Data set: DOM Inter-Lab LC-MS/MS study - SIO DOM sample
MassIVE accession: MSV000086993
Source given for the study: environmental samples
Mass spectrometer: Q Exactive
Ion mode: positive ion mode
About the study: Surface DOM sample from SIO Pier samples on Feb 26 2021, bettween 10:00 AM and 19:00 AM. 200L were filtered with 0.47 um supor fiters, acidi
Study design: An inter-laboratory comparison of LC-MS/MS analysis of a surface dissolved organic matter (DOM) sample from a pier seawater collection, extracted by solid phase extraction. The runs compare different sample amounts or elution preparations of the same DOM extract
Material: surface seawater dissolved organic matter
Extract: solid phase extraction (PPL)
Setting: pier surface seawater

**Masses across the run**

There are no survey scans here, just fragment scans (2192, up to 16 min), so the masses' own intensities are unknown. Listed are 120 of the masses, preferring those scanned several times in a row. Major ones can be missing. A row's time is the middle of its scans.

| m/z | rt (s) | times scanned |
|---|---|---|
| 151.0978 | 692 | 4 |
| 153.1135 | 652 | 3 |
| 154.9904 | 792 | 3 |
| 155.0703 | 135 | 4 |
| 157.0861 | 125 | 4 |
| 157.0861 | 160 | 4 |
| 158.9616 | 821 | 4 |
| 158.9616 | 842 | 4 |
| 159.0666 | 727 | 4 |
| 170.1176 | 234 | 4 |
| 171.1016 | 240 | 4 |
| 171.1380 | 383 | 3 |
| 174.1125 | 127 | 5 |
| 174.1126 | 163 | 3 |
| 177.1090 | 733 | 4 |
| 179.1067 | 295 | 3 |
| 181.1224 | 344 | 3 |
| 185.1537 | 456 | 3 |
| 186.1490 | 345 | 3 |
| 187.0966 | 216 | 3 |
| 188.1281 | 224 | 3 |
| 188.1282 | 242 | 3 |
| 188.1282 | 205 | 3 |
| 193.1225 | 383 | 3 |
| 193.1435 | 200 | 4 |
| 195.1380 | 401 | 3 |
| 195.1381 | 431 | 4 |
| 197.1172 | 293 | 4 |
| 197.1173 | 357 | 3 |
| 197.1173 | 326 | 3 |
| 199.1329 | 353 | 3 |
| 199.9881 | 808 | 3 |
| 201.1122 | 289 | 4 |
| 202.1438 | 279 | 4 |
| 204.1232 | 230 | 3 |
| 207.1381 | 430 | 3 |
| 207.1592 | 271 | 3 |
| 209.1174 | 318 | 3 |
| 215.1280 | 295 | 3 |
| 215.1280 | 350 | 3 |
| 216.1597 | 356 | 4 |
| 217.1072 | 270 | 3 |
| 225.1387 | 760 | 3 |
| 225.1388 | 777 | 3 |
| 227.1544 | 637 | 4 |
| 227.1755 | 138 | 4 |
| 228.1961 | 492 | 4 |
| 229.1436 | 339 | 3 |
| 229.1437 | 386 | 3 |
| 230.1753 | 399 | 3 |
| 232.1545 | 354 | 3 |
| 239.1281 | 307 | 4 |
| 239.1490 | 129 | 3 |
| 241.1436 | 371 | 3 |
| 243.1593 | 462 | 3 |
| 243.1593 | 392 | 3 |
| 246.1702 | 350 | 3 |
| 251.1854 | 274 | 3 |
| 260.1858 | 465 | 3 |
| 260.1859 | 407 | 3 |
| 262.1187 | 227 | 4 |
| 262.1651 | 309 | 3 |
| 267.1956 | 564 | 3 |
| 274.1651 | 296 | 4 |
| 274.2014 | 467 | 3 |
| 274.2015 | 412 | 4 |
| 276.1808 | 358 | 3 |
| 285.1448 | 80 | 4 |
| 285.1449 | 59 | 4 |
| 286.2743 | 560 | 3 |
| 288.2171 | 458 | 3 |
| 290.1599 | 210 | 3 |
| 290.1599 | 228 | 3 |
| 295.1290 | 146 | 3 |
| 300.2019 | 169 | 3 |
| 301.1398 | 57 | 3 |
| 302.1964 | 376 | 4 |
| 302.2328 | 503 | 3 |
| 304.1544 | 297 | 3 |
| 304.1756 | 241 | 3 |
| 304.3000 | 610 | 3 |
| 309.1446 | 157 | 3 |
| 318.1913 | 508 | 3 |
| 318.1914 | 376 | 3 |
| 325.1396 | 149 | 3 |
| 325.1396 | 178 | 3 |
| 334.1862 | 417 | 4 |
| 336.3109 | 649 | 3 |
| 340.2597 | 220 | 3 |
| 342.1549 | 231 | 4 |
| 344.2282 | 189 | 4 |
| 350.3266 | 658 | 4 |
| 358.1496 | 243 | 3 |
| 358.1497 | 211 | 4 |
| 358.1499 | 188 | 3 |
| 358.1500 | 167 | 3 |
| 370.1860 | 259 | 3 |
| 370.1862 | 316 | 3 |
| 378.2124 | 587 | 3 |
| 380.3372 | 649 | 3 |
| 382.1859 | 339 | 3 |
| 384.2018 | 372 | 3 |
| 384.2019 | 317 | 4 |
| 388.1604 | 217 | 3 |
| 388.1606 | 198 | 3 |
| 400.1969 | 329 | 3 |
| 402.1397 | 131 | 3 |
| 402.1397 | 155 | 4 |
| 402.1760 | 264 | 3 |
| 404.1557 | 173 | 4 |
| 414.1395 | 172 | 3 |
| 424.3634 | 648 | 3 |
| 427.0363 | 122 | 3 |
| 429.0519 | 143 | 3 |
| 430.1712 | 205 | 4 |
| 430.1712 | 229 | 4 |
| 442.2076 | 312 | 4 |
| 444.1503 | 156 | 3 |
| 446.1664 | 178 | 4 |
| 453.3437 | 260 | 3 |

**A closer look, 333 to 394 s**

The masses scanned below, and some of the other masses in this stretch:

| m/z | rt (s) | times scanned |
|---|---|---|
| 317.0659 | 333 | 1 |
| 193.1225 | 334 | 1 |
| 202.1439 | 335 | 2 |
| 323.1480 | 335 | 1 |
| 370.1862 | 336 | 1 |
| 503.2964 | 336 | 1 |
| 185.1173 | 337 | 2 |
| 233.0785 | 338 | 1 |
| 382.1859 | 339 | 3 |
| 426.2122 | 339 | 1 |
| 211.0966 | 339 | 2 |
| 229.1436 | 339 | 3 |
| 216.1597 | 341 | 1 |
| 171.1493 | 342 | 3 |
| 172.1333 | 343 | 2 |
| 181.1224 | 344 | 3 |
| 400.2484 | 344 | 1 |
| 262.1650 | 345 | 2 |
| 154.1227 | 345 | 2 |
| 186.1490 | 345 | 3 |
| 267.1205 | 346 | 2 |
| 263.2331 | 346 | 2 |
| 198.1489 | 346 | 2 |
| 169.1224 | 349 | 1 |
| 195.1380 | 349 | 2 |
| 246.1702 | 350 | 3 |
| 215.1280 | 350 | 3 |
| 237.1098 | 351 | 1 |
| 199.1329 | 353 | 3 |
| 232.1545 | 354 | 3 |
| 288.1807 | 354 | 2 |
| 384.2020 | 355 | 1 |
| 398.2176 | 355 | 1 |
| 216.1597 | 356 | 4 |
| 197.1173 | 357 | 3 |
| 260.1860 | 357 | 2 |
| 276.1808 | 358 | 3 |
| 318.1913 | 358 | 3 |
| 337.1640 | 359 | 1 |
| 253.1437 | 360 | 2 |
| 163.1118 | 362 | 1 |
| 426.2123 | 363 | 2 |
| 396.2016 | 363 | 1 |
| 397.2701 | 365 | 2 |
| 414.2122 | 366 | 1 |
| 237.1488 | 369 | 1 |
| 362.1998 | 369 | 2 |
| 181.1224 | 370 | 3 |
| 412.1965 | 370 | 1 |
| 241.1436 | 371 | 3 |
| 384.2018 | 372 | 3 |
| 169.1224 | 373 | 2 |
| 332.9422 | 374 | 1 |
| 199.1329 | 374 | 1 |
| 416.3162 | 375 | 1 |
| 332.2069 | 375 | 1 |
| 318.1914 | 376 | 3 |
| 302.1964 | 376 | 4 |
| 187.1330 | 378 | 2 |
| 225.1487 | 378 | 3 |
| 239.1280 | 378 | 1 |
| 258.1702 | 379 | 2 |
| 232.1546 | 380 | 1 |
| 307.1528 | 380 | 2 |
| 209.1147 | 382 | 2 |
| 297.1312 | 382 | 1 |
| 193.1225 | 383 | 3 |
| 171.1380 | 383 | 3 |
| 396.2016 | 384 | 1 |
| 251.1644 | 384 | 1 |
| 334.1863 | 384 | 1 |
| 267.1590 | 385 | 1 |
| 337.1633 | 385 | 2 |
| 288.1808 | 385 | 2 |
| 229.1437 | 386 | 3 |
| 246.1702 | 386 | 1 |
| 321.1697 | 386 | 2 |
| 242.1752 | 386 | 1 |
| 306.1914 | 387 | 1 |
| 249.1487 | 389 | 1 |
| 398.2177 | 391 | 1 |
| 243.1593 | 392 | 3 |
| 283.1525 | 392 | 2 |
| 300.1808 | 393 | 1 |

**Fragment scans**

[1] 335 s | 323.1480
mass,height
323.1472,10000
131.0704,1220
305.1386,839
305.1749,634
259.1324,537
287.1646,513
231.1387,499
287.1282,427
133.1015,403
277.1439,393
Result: Losses from the precursor: H2O to 305.1386, 2 H2O to 287.1282, CH2O2 + H2O to 259.1324. Low-mass fragments fit 133.1015 C10H13+, 131.0704 C6H11O3+.

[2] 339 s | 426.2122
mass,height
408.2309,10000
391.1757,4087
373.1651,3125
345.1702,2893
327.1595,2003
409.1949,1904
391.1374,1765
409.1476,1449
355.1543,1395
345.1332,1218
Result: Ion C21H32NO8+, likely [M+NH4]+ of C21H28O8; structure open.

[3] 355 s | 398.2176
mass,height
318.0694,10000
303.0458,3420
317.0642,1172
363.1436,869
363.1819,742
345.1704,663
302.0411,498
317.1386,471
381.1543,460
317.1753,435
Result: Likely calcium adduct ion: CaC17H37NO5Na+.

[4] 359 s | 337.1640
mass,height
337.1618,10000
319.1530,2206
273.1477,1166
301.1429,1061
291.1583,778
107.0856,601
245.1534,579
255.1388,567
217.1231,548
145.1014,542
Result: Losses from the precursor: H2O to 319.1530, 2 H2O to 301.1429, CH2O2 to 291.1583, CH2O2 + H2O to 273.1477. Low-mass fragments fit 145.1014 C11H13+, 107.0856 C8H11+.

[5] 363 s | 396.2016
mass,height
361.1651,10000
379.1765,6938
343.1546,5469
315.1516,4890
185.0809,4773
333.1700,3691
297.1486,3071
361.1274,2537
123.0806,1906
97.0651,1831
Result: Ion C20H30NO7+, likely [M+NH4]+ of C20H26O7; structure open.
Assigned peaks:
379.1765: C20H27O7+ loss of NH3
361.1651: C20H25O6+ loss of H2O + NH3
343.1546: C20H23O5+ loss of 2 H2O + NH3
333.1700: C19H25O5+ loss of CH5NO2
297.1486: C19H21O3+
185.0809: C9H13O4+
123.0806: C8H11O+
97.0651: C6H9O+

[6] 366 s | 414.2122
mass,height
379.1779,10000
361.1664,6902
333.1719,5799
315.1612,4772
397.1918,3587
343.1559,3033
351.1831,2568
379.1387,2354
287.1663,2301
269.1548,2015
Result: Tentative composition C20H32NO8+. This ion alone may not settle the call.

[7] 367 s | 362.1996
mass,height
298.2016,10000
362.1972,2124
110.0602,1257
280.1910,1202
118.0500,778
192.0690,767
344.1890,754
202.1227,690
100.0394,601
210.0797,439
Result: Candidate ion formulas, none certain: C17H32NO5S+, score 0.90. Top candidate: [M+H]+ of C17H31NO5S. Under C17H32NO5S+: fragments: 344.1890 C17H30NO4S+, 298.2016 C16H28NO4+, 280.1910 C16H26NO3+, 210.0797 C7H16NO4S+, 192.0690 C7H14NO3S+, 118.0500 C4H8NO3+, 110.0602 C6H8NO+, 100.0394 C4H6NO2+.

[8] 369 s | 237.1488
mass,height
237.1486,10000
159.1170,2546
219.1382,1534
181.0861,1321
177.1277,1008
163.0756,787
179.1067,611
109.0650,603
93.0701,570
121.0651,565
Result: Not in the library, but it fragments like parthenolide (C=C1C(=O)OC2C1CCC(C)=CCCC1(C)OC21) offset by -12.0000 = -C. That gives C14H20O3 ([M+H]+). The formula is firmer than the structure.
Assigned peaks:
237.1486: C14H21O3+ (precursor)
219.1382: C14H19O2+ loss of H2O
179.1067: C11H15O2+ loss of C3H6O
177.1277: C12H17O+ loss of C2H4O2
163.0756: C10H11O2+ loss of C4H10O
159.1170: C12H15+ loss of C2H6O3
121.0651: C8H9O+ loss of C6H12O2
109.0650: C7H9O+ loss of C7H12O2
93.0701: C7H9+ loss of C7H12O3

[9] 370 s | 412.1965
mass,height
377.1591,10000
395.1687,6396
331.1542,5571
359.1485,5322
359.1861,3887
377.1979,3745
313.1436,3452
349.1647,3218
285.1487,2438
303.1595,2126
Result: Composition C20H30NO8+; not identified further.
Assigned peaks:
377.1591: C20H25O7+ loss of H2O + NH3
359.1485: C20H23O6+ loss of 2 H2O + NH3
349.1647: C19H25O6+ loss of CH5NO2
331.1542: C19H23O5+
313.1436: C19H21O4+
303.1595: C18H23O4+ loss of C2H7NO4
285.1487: C18H21O3+

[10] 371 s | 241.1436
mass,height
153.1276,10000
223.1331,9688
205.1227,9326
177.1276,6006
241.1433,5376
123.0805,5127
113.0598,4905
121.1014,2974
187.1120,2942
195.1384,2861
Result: Composition C13H21O4+; not identified further.
Assigned peaks:
241.1433: C13H21O4+ (precursor)
223.1331: C13H19O3+ loss of H2O
205.1227: C13H17O2+ loss of 2 H2O
195.1384: C12H19O2+ loss of CH2O2
187.1120: C13H15O+ loss of 3 H2O
177.1276: C12H17O+ loss of CH2O2 + H2O
153.1276: C10H17O+ loss of C3H4O3
123.0805: C8H11O+ loss of C5H10O3
121.1014: C9H13+ loss of C4H8O4
113.0598: C6H9O2+ loss of C7H12O2

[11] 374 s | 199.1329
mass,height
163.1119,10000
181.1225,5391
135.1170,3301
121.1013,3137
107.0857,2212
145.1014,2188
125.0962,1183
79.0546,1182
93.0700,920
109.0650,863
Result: Composition C11H19O3+; not identified further.
Assigned peaks:
181.1225: C11H17O2+ loss of H2O
163.1119: C11H15O+ loss of 2 H2O
145.1014: C11H13+ loss of 3 H2O
135.1170: C10H15+ loss of CH2O2 + H2O
125.0962: C8H13O+ loss of C3H6O2
121.1013: C9H13+ loss of C2H6O3
109.0650: C7H9O+ loss of C4H10O2
107.0857: C8H11+ loss of C3H8O3
93.0700: C7H9+ loss of C4H10O3
79.0546: C6H7+ loss of C5H12O3

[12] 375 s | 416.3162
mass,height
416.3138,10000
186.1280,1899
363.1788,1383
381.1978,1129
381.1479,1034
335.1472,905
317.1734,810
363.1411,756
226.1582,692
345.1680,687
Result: Unknown.

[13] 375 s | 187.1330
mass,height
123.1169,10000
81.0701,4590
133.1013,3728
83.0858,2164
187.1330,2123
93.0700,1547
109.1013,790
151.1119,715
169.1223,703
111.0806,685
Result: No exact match. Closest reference: 3-hydroxy-8-undecenoic acid, CCC=CCCCCC(O)CC(=O)O ([M+H]+ 201.1485), shifted by -14.0157 (-CH2). That gives C10H18O3 ([M+H]+). The link is tentative.
Assigned peaks:
187.1330: C10H19O3+ (precursor)
169.1223: C10H17O2+ loss of H2O
151.1119: C10H15O+ loss of 2 H2O
133.1013: C10H13+ loss of 3 H2O
123.1169: C9H15+ loss of CH2O2 + H2O
109.1013: C8H13+ loss of C2H6O3
93.0700: C7H9+
83.0858: C6H11+ loss of C4H8O3
81.0701: C6H9+ loss of C4H10O3

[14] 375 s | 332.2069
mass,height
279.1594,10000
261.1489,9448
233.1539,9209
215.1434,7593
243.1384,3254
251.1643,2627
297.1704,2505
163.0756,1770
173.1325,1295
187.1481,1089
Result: Composition C16H30NO6+; not identified further.
Assigned peaks:
297.1704: C16H25O5+ loss of H2O + NH3
279.1594: C16H23O4+ loss of 2 H2O + NH3
261.1489: C16H21O3+
251.1643: C15H23O3+
243.1384: C16H19O2+
233.1539: C15H21O2+
215.1434: C15H19O+
187.1481: C14H19+
173.1325: C13H17+
163.0756: C10H11O2+

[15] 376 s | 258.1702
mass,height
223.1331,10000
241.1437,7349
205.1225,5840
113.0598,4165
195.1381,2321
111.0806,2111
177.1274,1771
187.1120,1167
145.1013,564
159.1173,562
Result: Ion C13H24NO4+, likely [M+NH4]+ of C13H20O4; structure open.
Assigned peaks:
241.1437: C13H21O4+ loss of NH3
223.1331: C13H19O3+ loss of H2O + NH3
205.1225: C13H17O2+ loss of 2 H2O + NH3
195.1381: C12H19O2+ loss of CH5NO2
187.1120: C13H15O+
177.1274: C12H17O+
159.1173: C12H15+
145.1013: C11H13+
113.0598: C6H9O2+ loss of C7H15NO2
111.0806: C7H11O+ loss of C6H13NO3

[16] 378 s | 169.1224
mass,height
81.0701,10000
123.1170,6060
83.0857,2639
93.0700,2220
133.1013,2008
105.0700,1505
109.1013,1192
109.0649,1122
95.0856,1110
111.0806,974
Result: Comes out with scan 13, and the two masses fit one molecule, C10H18O3, as [M+H]+ there and [M+H-H2O]+ here. The ion is then C10H17O2+.
Assigned peaks:
133.1013: C10H13+ loss of 2 H2O
123.1170: C9H15+ loss of CH2O2
111.0806: C7H11O+ loss of C3H6O
109.1013: C8H13+ loss of C2H4O2
109.0649: C7H9O+ loss of C3H8O
105.0700: C8H9+
95.0856: C7H11+ loss of C3H6O2
93.0700: C7H9+ loss of C3H8O2
83.0857: C6H11+ loss of C4H6O2
81.0701: C6H9+ loss of C4H8O2

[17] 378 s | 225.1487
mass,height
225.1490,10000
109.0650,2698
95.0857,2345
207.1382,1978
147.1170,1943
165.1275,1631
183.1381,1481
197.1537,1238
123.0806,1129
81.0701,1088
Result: Composition C13H21O3+; not identified further.
Assigned peaks:
225.1490: C13H21O3+ (precursor)
207.1382: C13H19O2+ loss of H2O
197.1537: C12H21O2+ loss of CO
183.1381: C11H19O2+ loss of C2H2O
165.1275: C11H17O+ loss of C2H4O2
147.1170: C11H15+ loss of C2H6O3
123.0806: C8H11O+ loss of C5H10O2
109.0650: C7H9O+ loss of C6H12O2
95.0857: C7H11+ loss of C6H10O3
81.0701: C6H9+ loss of C7H12O3

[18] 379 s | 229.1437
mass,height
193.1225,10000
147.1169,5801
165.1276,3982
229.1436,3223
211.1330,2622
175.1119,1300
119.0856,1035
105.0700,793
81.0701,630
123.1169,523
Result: Tentatively the lipid FA 12:2;O2 (C12H20O4, [M+H]+).
Assigned peaks:
229.1436: C12H21O4+ (precursor)
211.1330: C12H19O3+ loss of H2O
193.1225: C12H17O2+ loss of 2 H2O
175.1119: C12H15O+ loss of 3 H2O
165.1276: C11H17O+ loss of CH2O2 + H2O
147.1169: C11H15+
123.1169: C9H15+ loss of C3H6O4
119.0856: C9H11+
105.0700: C8H9+
81.0701: C6H9+ loss of C6H12O4

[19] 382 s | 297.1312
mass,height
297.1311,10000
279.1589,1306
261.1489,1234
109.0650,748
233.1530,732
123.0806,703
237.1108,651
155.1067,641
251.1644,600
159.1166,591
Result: Composition C13H22NaO6+; not identified further. This ion alone may not settle the call.
Assigned peaks:
297.1311: C13H22NaO6+ (precursor)
237.1108: C11H18NaO4+ loss of C2H4O2
159.1166: C12H15+
155.1067: C9H15O2+ loss of C4H7NaO4
123.0806: C8H11O+ loss of C5H11NaO5
109.0650: C7H9O+ loss of C6H13NaO5

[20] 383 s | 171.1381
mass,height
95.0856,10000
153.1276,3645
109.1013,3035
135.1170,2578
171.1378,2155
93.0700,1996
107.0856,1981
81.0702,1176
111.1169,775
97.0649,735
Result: Ion C10H19O2+, likely [M+H]+ of C10H18O2; structure open.
Assigned peaks:
171.1378: C10H19O2+ (precursor)
153.1276: C10H17O+ loss of H2O
135.1170: C10H15+ loss of 2 H2O
111.1169: C8H15+ loss of C2H4O2
109.1013: C8H13+ loss of C2H6O2
107.0856: C8H11+
97.0649: C6H9O+ loss of C4H10O
95.0856: C7H11+ loss of C3H8O2
93.0700: C7H9+
81.0702: C6H9+ loss of C4H10O2
Chance of each structure for C10H18O2 [M+H]+:
3-propan-2-ylheptane-2,6-dione, CC(=O)CCC(C(C)=O)C(C)C (21%)
delta-Decalactone, CCCCCC1CCCC(=O)O1 (8%)
decane-2,9-dione, CC(=O)CCCCCCC(C)=O (4%)
none of these (67%)

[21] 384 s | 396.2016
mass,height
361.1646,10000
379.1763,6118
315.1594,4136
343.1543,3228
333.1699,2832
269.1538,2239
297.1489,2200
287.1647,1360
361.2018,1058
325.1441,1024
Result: Ion C20H30NO7+, likely [M+NH4]+ of C20H26O7; structure open.
Assigned peaks:
379.1763: C20H27O7+ loss of NH3
361.1646: C20H25O6+ loss of H2O + NH3
343.1543: C20H23O5+ loss of 2 H2O + NH3
333.1699: C19H25O5+ loss of CH5NO2
325.1441: C20H21O4+
315.1594: C19H23O4+
297.1489: C19H21O3+
287.1647: C18H23O3+ loss of C2H7NO4
269.1538: C18H21O2+

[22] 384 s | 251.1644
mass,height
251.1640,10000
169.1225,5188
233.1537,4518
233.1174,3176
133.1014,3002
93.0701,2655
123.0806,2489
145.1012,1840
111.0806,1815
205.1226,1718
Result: Composition C15H23O3+; not identified further.
Assigned peaks:
251.1640: C15H23O3+ (precursor)
233.1537: C15H21O2+ loss of H2O
205.1226: C13H17O2+ loss of C2H6O
169.1225: C10H17O2+ loss of C5H6O
145.1012: C11H13+ loss of C4H10O3
133.1014: C10H13+ loss of C5H10O3
123.0806: C8H11O+ loss of C7H12O2
111.0806: C7H11O+ loss of C8H12O2
93.0701: C7H9+ loss of C8H14O3

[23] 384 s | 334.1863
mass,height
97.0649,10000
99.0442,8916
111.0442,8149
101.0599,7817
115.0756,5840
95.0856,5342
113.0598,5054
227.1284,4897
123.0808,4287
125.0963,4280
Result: Composition C15H28NO7+; not identified further.
Assigned peaks:
227.1284: C12H19O4+ loss of C3H9NO3
125.0963: C8H13O+
123.0808: C8H11O+
115.0756: C6H11O2+
113.0598: C6H9O2+
111.0442: C6H7O2+
101.0599: C5H9O2+
99.0442: C5H7O2+
97.0649: C6H9O+
95.0856: C7H11+

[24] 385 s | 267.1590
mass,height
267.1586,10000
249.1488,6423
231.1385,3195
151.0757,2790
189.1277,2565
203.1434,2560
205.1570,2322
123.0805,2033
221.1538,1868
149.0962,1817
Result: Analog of parthenolide (C=C1C(=O)OC2C1CCC(C)=CCCC1(C)OC21); mass difference +18.0106, +H2O. That gives C15H23O4+. The formula is firmer than the structure.
Assigned peaks:
267.1586: C15H23O4+ (precursor)
249.1488: C15H21O3+ loss of H2O
231.1385: C15H19O2+ loss of 2 H2O
221.1538: C14H21O2+ loss of CH2O2
203.1434: C14H19O+ loss of CH2O2 + H2O
189.1277: C13H17O+ loss of C2H6O3
151.0757: C9H11O2+ loss of C6H12O2
149.0962: C10H13O+ loss of C5H10O3
123.0805: C8H11O+ loss of C7H12O3

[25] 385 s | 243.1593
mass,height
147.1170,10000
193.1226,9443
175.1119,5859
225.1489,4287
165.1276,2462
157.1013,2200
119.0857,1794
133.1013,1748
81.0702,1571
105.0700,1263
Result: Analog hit: Methyl jasmonate | CCC=CCC1C(=O)CCC1CC(=O)OC | [M+H]+ | delta +18.0106 | +H2O. Ion formula C13H23O4+. The link is tentative.
Assigned peaks:
225.1489: C13H21O3+ loss of H2O
193.1226: C12H17O2+
175.1119: C12H15O+
165.1276: C11H17O+ loss of C2H6O3
147.1170: C11H15+
133.1013: C10H13+
119.0857: C9H11+
105.0700: C8H9+
81.0702: C6H9+ loss of C7H14O4

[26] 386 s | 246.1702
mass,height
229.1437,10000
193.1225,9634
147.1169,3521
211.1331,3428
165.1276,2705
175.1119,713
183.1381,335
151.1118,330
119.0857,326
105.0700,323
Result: Appears at about the same time as scan 18, and the two masses fit one molecule, C12H20O4, as [M+H]+ there and [M+NH4]+ here. Tentatively the lipid FA 12:2;O2 (C12H20O4, [M+NH4]+).
Assigned peaks:
229.1437: C12H21O4+ loss of NH3
211.1331: C12H19O3+ loss of H2O + NH3
193.1225: C12H17O2+ loss of 2 H2O + NH3
175.1119: C12H15O+
165.1276: C11H17O+
147.1169: C11H15+

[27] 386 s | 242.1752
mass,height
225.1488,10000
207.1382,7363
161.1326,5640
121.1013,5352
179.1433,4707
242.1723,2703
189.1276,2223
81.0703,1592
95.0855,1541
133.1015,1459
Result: Composition C13H24NO3+; not identified further.
Assigned peaks:
225.1488: C13H21O3+ loss of NH3
207.1382: C13H19O2+ loss of H2O + NH3
189.1276: C13H17O+ loss of 2 H2O + NH3
179.1433: C12H19O+ loss of CH5NO2
161.1326: C12H17+
133.1015: C10H13+
121.1013: C9H13+ loss of C4H11NO3
95.0855: C7H11+ loss of C6H13NO3
81.0703: C6H9+ loss of C7H15NO3

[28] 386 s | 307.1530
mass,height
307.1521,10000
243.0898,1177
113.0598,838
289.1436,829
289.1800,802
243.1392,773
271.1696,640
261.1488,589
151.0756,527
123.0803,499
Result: Losses from the precursor: H2O to 289.1436, CH2O2 to 261.1488. Low-mass fragments fit 151.0756 C9H11O2+, 123.0803 C8H11O+, 113.0598 C6H9O2+.

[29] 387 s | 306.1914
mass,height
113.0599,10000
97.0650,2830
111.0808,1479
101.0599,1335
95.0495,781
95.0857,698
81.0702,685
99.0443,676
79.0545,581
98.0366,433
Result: Ion C14H28NO6+, likely [M+NH4]+ of C14H24O6; structure open.
Assigned peaks:
113.0599: C6H9O2+ loss of C8H19NO4
111.0808: C7H11O+ loss of C7H17NO5
101.0599: C5H9O2+
99.0443: C5H7O2+
97.0650: C6H9O+
95.0857: C7H11+
95.0495: C6H7O+
81.0702: C6H9+
79.0545: C6H7+

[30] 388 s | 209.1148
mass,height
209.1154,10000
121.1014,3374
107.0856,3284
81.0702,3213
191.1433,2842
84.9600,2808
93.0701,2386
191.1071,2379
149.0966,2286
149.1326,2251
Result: This mass peaks at the same time as that of scan 13, and the two masses fit one molecule, C10H18O3, as [M+H]+ there and [M+Na]+ here. That would make the ion C10H18NaO3+.
Assigned peaks:
209.1154: C10H18NaO3+ (precursor)
149.0966: C10H13O+
121.1014: C9H13+
107.0856: C8H11+
93.0701: C7H9+
81.0702: C6H9+ loss of C4H9NaO3

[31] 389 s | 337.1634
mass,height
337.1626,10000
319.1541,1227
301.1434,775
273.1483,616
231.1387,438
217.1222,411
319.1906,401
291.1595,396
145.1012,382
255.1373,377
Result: Losses from the precursor: H2O to 319.1541, 2 H2O to 301.1434, CH2O2 + H2O to 273.1483. Low-mass fragments fit 145.1012 C11H13+. Candidate ion formulas, none certain: C17H22N4NaO2+, score 0.11. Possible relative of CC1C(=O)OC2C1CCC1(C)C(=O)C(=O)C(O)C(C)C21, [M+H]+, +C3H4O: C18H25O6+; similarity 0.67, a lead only.

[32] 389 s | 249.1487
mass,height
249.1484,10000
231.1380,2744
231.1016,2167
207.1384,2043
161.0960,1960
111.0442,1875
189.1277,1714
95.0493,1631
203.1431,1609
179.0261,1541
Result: Ion C15H21O3+, likely [M+H]+ of C15H20O3; structure open. Class: Prenol lipids.
Assigned peaks:
249.1484: C15H21O3+ (precursor)
231.1380: C15H19O2+ loss of H2O
207.1384: C13H19O2+ loss of C2H2O
203.1431: C14H19O+ loss of CH2O2
189.1277: C13H17O+ loss of C2H4O2
161.0960: C11H13O+ loss of C4H8O2
111.0442: C6H7O2+ loss of C9H14O
95.0493: C6H7O+ loss of C9H14O2

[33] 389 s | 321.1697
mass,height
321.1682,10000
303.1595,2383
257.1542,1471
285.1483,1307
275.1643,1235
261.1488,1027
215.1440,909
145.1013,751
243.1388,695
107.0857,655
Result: Ion C18H25O5+, likely [M+H]+ of C18H24O5; structure open.
Assigned peaks:
321.1682: C18H25O5+ (precursor)
303.1595: C18H23O4+ loss of H2O
285.1483: C18H21O3+ loss of 2 H2O
275.1643: C17H23O3+ loss of CH2O2
261.1488: C16H21O3+ loss of C2H4O2
257.1542: C17H21O2+ loss of CH2O2 + H2O
243.1388: C16H19O2+ loss of C2H6O3
215.1440: C15H19O+ loss of C3H6O4
145.1013: C11H13+ loss of C7H12O5
107.0857: C8H11+

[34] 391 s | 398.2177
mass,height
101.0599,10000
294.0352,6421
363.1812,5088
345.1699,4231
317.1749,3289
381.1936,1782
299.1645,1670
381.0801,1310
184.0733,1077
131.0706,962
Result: Ion C20H32NO7+, likely [M+NH4]+ of C20H28O7; structure open.
Assigned peaks:
363.1812: C20H27O6+ loss of H2O + NH3
345.1699: C20H25O5+ loss of 2 H2O + NH3
317.1749: C19H25O4+
299.1645: C19H23O3+
131.0706: C6H11O3+
101.0599: C5H9O2+

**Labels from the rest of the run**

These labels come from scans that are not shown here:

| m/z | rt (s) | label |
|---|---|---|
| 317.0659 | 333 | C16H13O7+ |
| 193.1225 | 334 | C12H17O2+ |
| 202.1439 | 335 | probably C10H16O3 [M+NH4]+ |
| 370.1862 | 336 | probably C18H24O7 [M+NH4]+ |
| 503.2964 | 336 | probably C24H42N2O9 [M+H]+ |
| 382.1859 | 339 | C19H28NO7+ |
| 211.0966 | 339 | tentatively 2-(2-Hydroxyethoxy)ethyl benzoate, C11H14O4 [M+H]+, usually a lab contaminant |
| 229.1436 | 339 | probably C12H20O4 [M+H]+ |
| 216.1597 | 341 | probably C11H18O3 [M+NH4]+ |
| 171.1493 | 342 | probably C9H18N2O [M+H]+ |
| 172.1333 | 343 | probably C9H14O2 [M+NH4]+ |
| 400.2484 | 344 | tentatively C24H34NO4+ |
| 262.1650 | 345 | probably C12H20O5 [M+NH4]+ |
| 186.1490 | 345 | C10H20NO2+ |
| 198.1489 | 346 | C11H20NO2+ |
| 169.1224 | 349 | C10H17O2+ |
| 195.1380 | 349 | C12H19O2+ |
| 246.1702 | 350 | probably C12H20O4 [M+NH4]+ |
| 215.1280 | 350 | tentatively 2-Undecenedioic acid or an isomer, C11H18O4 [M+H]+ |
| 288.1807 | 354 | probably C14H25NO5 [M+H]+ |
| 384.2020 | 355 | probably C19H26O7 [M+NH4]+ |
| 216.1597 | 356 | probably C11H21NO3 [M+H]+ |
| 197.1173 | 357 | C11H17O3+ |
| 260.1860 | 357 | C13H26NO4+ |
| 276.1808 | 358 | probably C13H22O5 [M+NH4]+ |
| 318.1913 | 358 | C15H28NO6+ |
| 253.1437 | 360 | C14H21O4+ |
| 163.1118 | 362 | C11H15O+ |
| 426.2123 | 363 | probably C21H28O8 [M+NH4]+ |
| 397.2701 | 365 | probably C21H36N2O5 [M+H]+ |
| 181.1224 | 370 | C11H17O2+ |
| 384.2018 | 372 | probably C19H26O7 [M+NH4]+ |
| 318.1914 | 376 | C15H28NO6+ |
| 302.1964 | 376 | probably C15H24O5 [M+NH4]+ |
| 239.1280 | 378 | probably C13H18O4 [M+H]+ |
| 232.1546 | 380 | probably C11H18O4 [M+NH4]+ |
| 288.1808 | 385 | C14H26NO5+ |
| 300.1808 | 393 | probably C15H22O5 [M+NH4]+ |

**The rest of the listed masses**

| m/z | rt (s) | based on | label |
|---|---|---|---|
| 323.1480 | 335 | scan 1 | unknown |
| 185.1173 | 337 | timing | probably [M+H]+ of the molecule that gives 202.1439 (C10H16O3) |
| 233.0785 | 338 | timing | probably [M+Na]+ of the molecule that gives 211.0966 (tentatively 2-(2-Hydroxyethoxy)ethyl benzoate), usually a lab contaminant |
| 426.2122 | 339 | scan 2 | probably C21H28O8 [M+NH4]+ |
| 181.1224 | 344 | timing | probably [M+H-H2O]+ of the molecule that gives 216.1597 (C11H18O3) |
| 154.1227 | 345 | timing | probably [M+H-NH3]+ of the molecule that gives 171.1493 (C9H18N2O) |
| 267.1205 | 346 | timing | probably [M+Na]+ of the molecule that gives 262.1650 (C12H20O5) |
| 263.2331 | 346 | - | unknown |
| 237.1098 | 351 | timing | probably [M+Na]+ of the molecule that gives 215.1280 (tentatively 2-Undecenedioic acid or an isomer) |
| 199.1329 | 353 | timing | probably [M+H-NH3]+ of the molecule that gives 216.1597 (C11H21NO3) |
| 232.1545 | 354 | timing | probably [M+NH4]+ of the molecule that gives 215.1280 (tentatively 2-Undecenedioic acid or an isomer) |
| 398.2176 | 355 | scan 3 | probably a calcium adduct ion |
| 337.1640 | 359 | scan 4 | unknown |
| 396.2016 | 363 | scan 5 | probably C20H26O7 [M+NH4]+ |
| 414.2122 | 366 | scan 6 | tentatively C20H32NO8+ |
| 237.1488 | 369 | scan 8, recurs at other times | probably C14H20O3 [M+H]+ (perhaps background, or a peak's tail) |
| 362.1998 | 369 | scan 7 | unknown |
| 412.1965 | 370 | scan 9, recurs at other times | C20H30NO8+ (perhaps background, or a peak's tail) |
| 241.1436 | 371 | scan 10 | C13H21O4+ |
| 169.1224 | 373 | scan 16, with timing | probably [M+H-H2O]+ of the molecule that gives 187.1330 (C10H18O3) |
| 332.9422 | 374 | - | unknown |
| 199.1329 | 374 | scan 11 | C11H19O3+ |
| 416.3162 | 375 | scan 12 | unknown |
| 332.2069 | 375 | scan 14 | C16H30NO6+ |
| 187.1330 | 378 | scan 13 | probably C10H18O3 [M+H]+ |
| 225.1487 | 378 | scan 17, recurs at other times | C13H21O3+ (perhaps background, or a peak's tail) |
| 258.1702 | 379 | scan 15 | probably C13H20O4 [M+NH4]+ |
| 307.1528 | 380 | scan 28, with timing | probably [M+Na]+ of the molecule that gives 302.1964 (C15H24O5) |
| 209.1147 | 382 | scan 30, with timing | probably [M+Na]+ of the molecule that gives 187.1330 (C10H18O3) |
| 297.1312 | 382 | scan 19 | probably C13H22NaO6+ |
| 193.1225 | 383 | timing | probably [M+H-2H2O]+ of the molecule that gives 229.1437 (tentatively FA 12:2;O2) |
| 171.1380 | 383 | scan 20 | probably C10H18O2 [M+H]+ |
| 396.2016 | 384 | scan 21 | probably C20H26O7 [M+NH4]+ |
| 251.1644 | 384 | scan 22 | C15H23O3+ |
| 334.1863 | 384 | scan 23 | C15H28NO7+ |
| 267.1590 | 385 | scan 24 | C15H23O4+ |
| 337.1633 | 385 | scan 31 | unknown |
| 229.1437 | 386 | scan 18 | tentatively FA 12:2;O2, C12H20O4 [M+H]+ |
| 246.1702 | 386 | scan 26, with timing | probably [M+NH4]+ of the molecule that gives 229.1437 (tentatively FA 12:2;O2) |
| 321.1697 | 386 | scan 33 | probably C18H24O5 [M+H]+ |
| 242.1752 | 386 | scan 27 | C13H24NO3+ |
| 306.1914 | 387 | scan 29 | probably C14H24O6 [M+NH4]+ |
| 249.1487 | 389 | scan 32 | probably C15H20O3 [M+H]+ |
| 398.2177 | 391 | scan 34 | probably C20H28O7 [M+NH4]+ |
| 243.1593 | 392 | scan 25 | C13H23O4+ |
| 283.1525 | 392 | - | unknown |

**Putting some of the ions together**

- At 335 s, 2 masses probably come from one molecule, C10H16O3: 202.1439 [M+NH4]+ and 185.1173 [M+H]+.
- At 339 s, 2 masses probably come from one molecule, tentatively 2-(2-Hydroxyethoxy)ethyl benzoate (C11H14O4), usually a lab contaminant: 211.0966 [M+H]+ and 233.0785 [M+Na]+.
- At 341 s, 2 masses probably come from one molecule, C11H18O3: 216.1597 [M+NH4]+ and 181.1224 [M+H-H2O]+.
- At 342 s, 2 masses probably come from one molecule, C9H18N2O: 171.1493 [M+H]+ and 154.1227 [M+H-NH3]+.
- At 345 s, 2 masses probably come from one molecule, C12H20O5: 262.1650 [M+NH4]+ and 267.1205 [M+Na]+.
- At 350 s, 3 masses probably come from one molecule, tentatively 2-Undecenedioic acid or an isomer (C11H18O4): 215.1280 [M+H]+, 237.1098 [M+Na]+ and 232.1545 [M+NH4]+.
- At 356 s, 2 masses probably come from one molecule, C11H21NO3: 216.1597 [M+H]+ and 199.1329 [M+H-NH3]+.
- At 376 s, 2 masses probably come from one molecule, C15H24O5: 302.1964 [M+NH4]+ and 307.1528 [M+Na]+.
- At 378 s, 3 masses probably come from one molecule, C10H18O3: 187.1330 [M+H]+, 209.1147 [M+Na]+ and 169.1224 [M+H-H2O]+.
- At 386 s, 3 masses probably come from one molecule, tentatively FA 12:2;O2 (C12H20O4): 229.1437 [M+H]+, 246.1702 [M+NH4]+ and 193.1225 [M+H-2H2O]+.